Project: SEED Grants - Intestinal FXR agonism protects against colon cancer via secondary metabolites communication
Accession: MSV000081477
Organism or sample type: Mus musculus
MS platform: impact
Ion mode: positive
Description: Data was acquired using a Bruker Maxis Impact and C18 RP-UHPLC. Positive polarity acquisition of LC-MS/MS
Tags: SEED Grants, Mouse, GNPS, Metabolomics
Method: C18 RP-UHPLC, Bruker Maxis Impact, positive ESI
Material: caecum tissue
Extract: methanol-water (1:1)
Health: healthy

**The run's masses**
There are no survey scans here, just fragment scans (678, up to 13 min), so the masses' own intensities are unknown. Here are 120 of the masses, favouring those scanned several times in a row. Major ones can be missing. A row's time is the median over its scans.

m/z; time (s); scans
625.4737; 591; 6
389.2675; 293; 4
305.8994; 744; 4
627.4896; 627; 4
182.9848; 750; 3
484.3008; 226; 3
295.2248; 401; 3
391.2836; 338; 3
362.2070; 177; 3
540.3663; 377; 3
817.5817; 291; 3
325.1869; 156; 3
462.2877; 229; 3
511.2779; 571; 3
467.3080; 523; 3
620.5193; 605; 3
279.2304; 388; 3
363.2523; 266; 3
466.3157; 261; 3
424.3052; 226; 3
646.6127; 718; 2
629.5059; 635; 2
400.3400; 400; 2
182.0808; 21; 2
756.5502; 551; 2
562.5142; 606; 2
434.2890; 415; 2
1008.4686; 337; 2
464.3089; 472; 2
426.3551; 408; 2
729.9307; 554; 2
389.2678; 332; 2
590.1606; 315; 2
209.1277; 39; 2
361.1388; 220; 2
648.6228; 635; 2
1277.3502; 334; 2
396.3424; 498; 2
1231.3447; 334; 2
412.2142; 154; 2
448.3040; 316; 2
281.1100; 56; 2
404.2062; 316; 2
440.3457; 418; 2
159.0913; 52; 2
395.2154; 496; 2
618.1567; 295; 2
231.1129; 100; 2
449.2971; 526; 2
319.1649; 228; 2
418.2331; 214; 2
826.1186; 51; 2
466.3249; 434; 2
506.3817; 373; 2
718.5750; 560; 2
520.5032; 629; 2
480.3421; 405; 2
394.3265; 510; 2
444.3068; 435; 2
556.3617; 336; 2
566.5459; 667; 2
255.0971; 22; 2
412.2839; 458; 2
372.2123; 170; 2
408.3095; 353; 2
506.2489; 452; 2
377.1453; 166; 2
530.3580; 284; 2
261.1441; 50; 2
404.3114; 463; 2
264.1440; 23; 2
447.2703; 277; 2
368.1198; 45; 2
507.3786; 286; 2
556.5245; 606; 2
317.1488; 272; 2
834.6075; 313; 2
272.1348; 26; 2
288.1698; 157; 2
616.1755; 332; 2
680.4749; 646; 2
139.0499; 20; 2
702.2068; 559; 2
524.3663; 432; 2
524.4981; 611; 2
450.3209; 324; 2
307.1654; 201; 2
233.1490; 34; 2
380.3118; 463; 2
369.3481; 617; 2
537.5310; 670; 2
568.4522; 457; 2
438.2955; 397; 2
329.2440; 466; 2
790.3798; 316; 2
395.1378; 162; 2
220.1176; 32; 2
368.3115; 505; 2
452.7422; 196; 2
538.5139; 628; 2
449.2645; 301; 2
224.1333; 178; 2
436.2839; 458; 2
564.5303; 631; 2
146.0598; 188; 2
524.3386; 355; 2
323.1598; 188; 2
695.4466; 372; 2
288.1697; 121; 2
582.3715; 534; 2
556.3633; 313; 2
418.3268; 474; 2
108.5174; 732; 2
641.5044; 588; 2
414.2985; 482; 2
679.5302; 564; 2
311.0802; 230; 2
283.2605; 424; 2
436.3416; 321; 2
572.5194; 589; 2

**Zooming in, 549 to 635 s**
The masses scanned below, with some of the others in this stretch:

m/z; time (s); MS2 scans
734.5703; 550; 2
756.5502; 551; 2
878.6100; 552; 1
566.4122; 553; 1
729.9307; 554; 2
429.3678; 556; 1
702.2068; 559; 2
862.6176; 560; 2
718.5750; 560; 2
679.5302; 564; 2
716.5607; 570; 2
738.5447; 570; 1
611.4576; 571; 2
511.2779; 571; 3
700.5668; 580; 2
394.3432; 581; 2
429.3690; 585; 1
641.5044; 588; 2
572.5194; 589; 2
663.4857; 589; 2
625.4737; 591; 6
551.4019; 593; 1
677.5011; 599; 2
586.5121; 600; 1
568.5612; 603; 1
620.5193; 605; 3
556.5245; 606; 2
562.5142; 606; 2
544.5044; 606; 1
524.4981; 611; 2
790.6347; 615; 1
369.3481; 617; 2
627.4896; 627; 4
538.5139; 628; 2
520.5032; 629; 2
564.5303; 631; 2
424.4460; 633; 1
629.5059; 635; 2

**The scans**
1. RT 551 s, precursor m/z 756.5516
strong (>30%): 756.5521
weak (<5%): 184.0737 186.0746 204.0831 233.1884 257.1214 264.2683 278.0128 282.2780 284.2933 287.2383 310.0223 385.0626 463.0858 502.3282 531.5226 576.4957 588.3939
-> [M+H]+ of PC 34:3, C42H78NO8P (rule-based lipid annotation).
Annotated peaks:
m/z 756.5521 C42H79NO8P+ precursor
m/z 588.3939 C31H59NO7P+ (C11H20O lost)
m/z 576.4957 C36H66NO4+ (C6H13O4P lost)
m/z 502.3282 C26H49NO6P+
m/z 287.2383 C20H31O+
m/z 284.2933 C18H38NO+
m/z 282.2780 C18H36NO+
m/z 264.2683 C18H34N+
m/z 233.1884 C16H25O+
m/z 186.0746 C8H12NO4+

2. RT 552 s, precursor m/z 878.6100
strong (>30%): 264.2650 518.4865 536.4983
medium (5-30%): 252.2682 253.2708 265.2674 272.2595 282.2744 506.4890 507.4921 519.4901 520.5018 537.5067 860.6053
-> A weak lead: Hex2Cer 34:1;O3, C46H87NO14, [M+H]+. (p = 0.87).
Annotated peaks:
m/z 860.6053 C46H86NO13+ (H2O lost)
m/z 536.4983 C34H66NO3+
m/z 520.5018 C34H66NO2+
m/z 518.4865 C34H64NO2+
m/z 506.4890 C33H64NO2+
m/z 272.2595 C16H34NO2+
m/z 264.2650 C18H34N+
m/z 252.2682 C17H34N+

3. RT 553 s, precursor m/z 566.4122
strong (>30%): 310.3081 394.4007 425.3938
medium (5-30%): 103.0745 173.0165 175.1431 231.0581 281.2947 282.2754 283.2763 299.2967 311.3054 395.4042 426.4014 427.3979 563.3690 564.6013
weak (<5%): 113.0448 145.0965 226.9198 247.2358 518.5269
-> A weak lead: LPE 24:0, C29H60NO7P, [M+H]+. (p = 0.56).
Annotated peaks:
m/z 425.3938 C27H53O3+ (C2H8NO4P lost)
m/z 394.4007 C26H52NO+ (C3H9O6P lost)
m/z 310.3081 C20H40NO+
m/z 282.2754 C18H36NO+
m/z 103.0745 C5H11O2+

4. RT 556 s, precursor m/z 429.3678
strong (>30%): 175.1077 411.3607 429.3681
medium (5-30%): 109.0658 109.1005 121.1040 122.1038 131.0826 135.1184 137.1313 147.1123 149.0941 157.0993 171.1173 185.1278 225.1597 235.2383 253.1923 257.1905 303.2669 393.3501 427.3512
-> Tentative composition C29H49O2+. A better scan would help confirm this.

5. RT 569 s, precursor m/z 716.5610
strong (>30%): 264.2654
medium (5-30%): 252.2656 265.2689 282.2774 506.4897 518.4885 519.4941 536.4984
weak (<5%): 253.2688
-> [M+H]+ of HexCer 34:1;O3, C40H77NO9; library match, given at the level the spectrum supports.
Annotated peaks:
m/z 536.4984 C34H66NO3+ (C6H12O6 lost)
m/z 518.4885 C34H64NO2+ (C6H14O7 lost)
m/z 506.4897 C33H64NO2+
m/z 282.2774 C18H36NO+
m/z 264.2654 C18H34N+
m/z 252.2656 C17H34N+

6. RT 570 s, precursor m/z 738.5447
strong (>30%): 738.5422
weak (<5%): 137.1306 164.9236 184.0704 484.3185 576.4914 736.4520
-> Elutes with scan 5, and together they fit one molecule, C40H77NO9, as [M+H]+ there and [M+Na]+ here. From this scan alone: Lipid: PC O-34:5 (C42H76NO7P, [M+H]+).
Annotated peaks:
m/z 738.5422 C42H77NO7P+ precursor
m/z 484.3185 C26H47NO5P+
m/z 184.0704 C5H15NO4P+
m/z 137.1306 C10H17+

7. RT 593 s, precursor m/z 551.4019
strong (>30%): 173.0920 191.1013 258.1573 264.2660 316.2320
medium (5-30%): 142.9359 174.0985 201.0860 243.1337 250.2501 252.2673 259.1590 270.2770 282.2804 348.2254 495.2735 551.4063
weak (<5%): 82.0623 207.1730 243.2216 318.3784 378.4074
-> Tentative formulas, best first: C31H55N2O6+ 0.23. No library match.

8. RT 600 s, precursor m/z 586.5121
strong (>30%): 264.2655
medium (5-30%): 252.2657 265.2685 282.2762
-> Ion C38H68NO3+, likely [M+H]+ of C38H67NO3; structure open. (p = 1.00). Class: Sphingolipids.
Annotated peaks:
m/z 282.2762 C18H36NO+
m/z 264.2655 C18H34N+
m/z 252.2657 C17H34N+

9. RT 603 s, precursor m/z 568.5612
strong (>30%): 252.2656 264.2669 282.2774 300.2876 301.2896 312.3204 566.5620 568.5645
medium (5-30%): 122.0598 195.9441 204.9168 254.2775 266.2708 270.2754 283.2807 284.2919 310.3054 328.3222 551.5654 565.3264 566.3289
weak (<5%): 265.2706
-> The ion is C36H74NO3+. (p = 0.92).
Annotated peaks:
m/z 328.3222 C20H42NO2+
m/z 300.2876 C18H38NO2+
m/z 284.2919 C18H38NO+
m/z 282.2774 C18H36NO+
m/z 270.2754 C17H36NO+
m/z 264.2669 C18H34N+
m/z 252.2656 C17H34N+

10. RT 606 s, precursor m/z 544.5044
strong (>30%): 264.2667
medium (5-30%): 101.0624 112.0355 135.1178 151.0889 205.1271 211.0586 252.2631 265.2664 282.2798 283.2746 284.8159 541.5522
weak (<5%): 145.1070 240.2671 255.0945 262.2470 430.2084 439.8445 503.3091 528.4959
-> The fragments point to ceramide: Cer 18:1;O2/18:2, C36H67NO3, [M+H-H2O]+.
Annotated peaks:
m/z 282.2798 C18H36NO+
m/z 264.2667 C18H34N+
m/z 240.2671 C16H34N+
m/z 135.1178 C10H15+

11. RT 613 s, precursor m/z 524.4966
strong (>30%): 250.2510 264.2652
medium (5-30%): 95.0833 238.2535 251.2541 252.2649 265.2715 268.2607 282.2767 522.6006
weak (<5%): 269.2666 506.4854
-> Ion C33H66NO3+, likely [M+H]+ of C33H65NO3; structure open. (p = 0.96).
Annotated peaks:
m/z 506.4854 C33H64NO2+ (H2O lost)
m/z 282.2767 C18H36NO+
m/z 268.2607 C17H34NO+
m/z 264.2652 C18H34N+
m/z 252.2649 C17H34N+
m/z 250.2510 C17H32N+
m/z 238.2535 C16H32N+
m/z 95.0833 C7H11+

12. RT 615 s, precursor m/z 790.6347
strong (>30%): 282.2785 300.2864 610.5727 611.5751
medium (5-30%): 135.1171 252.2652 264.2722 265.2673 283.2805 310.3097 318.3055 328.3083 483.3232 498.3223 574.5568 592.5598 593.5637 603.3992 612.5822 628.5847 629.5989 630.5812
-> Ion C44H88NO10+, likely [M+H]+ of C44H87NO10; structure open. (p = 0.98).
Annotated peaks:
m/z 630.5812 C41H76NO3+
m/z 629.5989 C39H81O5+ (C5H7NO5 lost)
m/z 628.5847 C38H78NO5+ (C6H10O5 lost)
m/z 610.5727 C38H76NO4+ (C6H12O6 lost)
m/z 593.5637 C42H73O+
m/z 592.5598 C38H74NO3+ (C6H14O7 lost)
m/z 498.3223 C23H48NO10+
m/z 310.3097 C20H40NO+
m/z 300.2864 C18H38NO2+
m/z 282.2785 C18H36NO+
m/z 252.2652 C17H34N+
m/z 135.1171 C10H15+

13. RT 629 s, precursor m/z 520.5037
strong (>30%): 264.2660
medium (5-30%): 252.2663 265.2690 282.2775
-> [M+H-H2O]+ of Cer 18:1;O2/16:0, C34H67NO3; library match, given at the level the spectrum supports.
Annotated peaks:
m/z 282.2775 C18H36NO+
m/z 264.2660 C18H34N+
m/z 252.2663 C17H34N+

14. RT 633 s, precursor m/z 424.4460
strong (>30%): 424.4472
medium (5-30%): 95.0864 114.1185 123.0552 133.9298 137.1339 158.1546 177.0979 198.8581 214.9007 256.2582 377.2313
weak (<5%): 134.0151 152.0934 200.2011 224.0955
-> Tentative composition C28H58NO+. A better scan would help confirm this.

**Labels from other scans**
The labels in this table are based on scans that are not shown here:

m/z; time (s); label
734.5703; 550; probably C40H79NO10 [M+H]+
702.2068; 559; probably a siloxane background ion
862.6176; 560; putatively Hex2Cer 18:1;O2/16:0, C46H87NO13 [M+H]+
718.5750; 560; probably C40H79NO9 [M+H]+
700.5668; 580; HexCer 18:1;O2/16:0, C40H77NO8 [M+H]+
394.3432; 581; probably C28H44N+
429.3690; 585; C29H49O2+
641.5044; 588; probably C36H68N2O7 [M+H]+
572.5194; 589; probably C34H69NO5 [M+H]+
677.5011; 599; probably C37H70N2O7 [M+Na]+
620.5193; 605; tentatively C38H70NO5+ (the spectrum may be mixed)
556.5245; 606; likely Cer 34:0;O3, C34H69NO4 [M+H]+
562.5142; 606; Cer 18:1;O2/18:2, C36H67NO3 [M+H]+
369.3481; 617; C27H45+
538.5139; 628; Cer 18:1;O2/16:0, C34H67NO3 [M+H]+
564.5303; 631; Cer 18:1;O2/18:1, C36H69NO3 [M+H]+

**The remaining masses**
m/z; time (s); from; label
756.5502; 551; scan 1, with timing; PC 34:3, C42H78NO8P [M+H]+, though it may just be [M+Na]+ of the molecule that gives 734.5703 (C40H79NO10)
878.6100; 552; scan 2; tentatively Hex2Cer 34:1;O3, C46H87NO14 [M+H]+
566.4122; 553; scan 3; tentatively LPE 24:0, C29H60NO7P [M+H]+
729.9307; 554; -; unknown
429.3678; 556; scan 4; tentatively C29H49O2+
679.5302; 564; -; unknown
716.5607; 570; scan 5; putatively HexCer 34:1;O3, C40H77NO9 [M+H]+
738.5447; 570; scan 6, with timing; PC O-34:5, C42H76NO7P [M+H]+, though it may just be [M+Na]+ of the molecule that gives 716.5607 (putatively HexCer 34:1;O3)
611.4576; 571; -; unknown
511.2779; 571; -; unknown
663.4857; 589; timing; probably [M+Na]+ of the molecule that gives 641.5044 (C36H68N2O7)
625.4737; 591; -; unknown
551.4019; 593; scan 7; unknown
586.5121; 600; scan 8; probably C38H67NO3 [M+H]+
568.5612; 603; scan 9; C36H74NO3+
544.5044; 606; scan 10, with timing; probably [M+H-H2O]+ of the molecule that gives 562.5142 (Cer 18:1;O2/18:2)
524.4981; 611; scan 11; probably C33H65NO3 [M+H]+
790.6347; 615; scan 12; probably C44H87NO10 [M+H]+
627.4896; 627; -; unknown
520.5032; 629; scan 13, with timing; probably [M+H-H2O]+ of the molecule that gives 538.5139 (Cer 18:1;O2/16:0)
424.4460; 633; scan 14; tentatively C28H58NO+
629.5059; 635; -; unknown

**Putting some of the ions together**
- At 588 s, 2 masses probably come from one molecule, C36H68N2O7: 641.5044 [M+H]+ and 663.4857 [M+Na]+.
- At 606 s, 2 masses probably come from one molecule, Cer 18:1;O2/18:2 (C36H67NO3): 562.5142 [M+H]+ and 544.5044 [M+H-H2O]+.
- At 628 s, 2 masses probably come from one molecule, Cer 18:1;O2/16:0 (C34H67NO3): 538.5139 [M+H]+ and 520.5032 [M+H-H2O]+.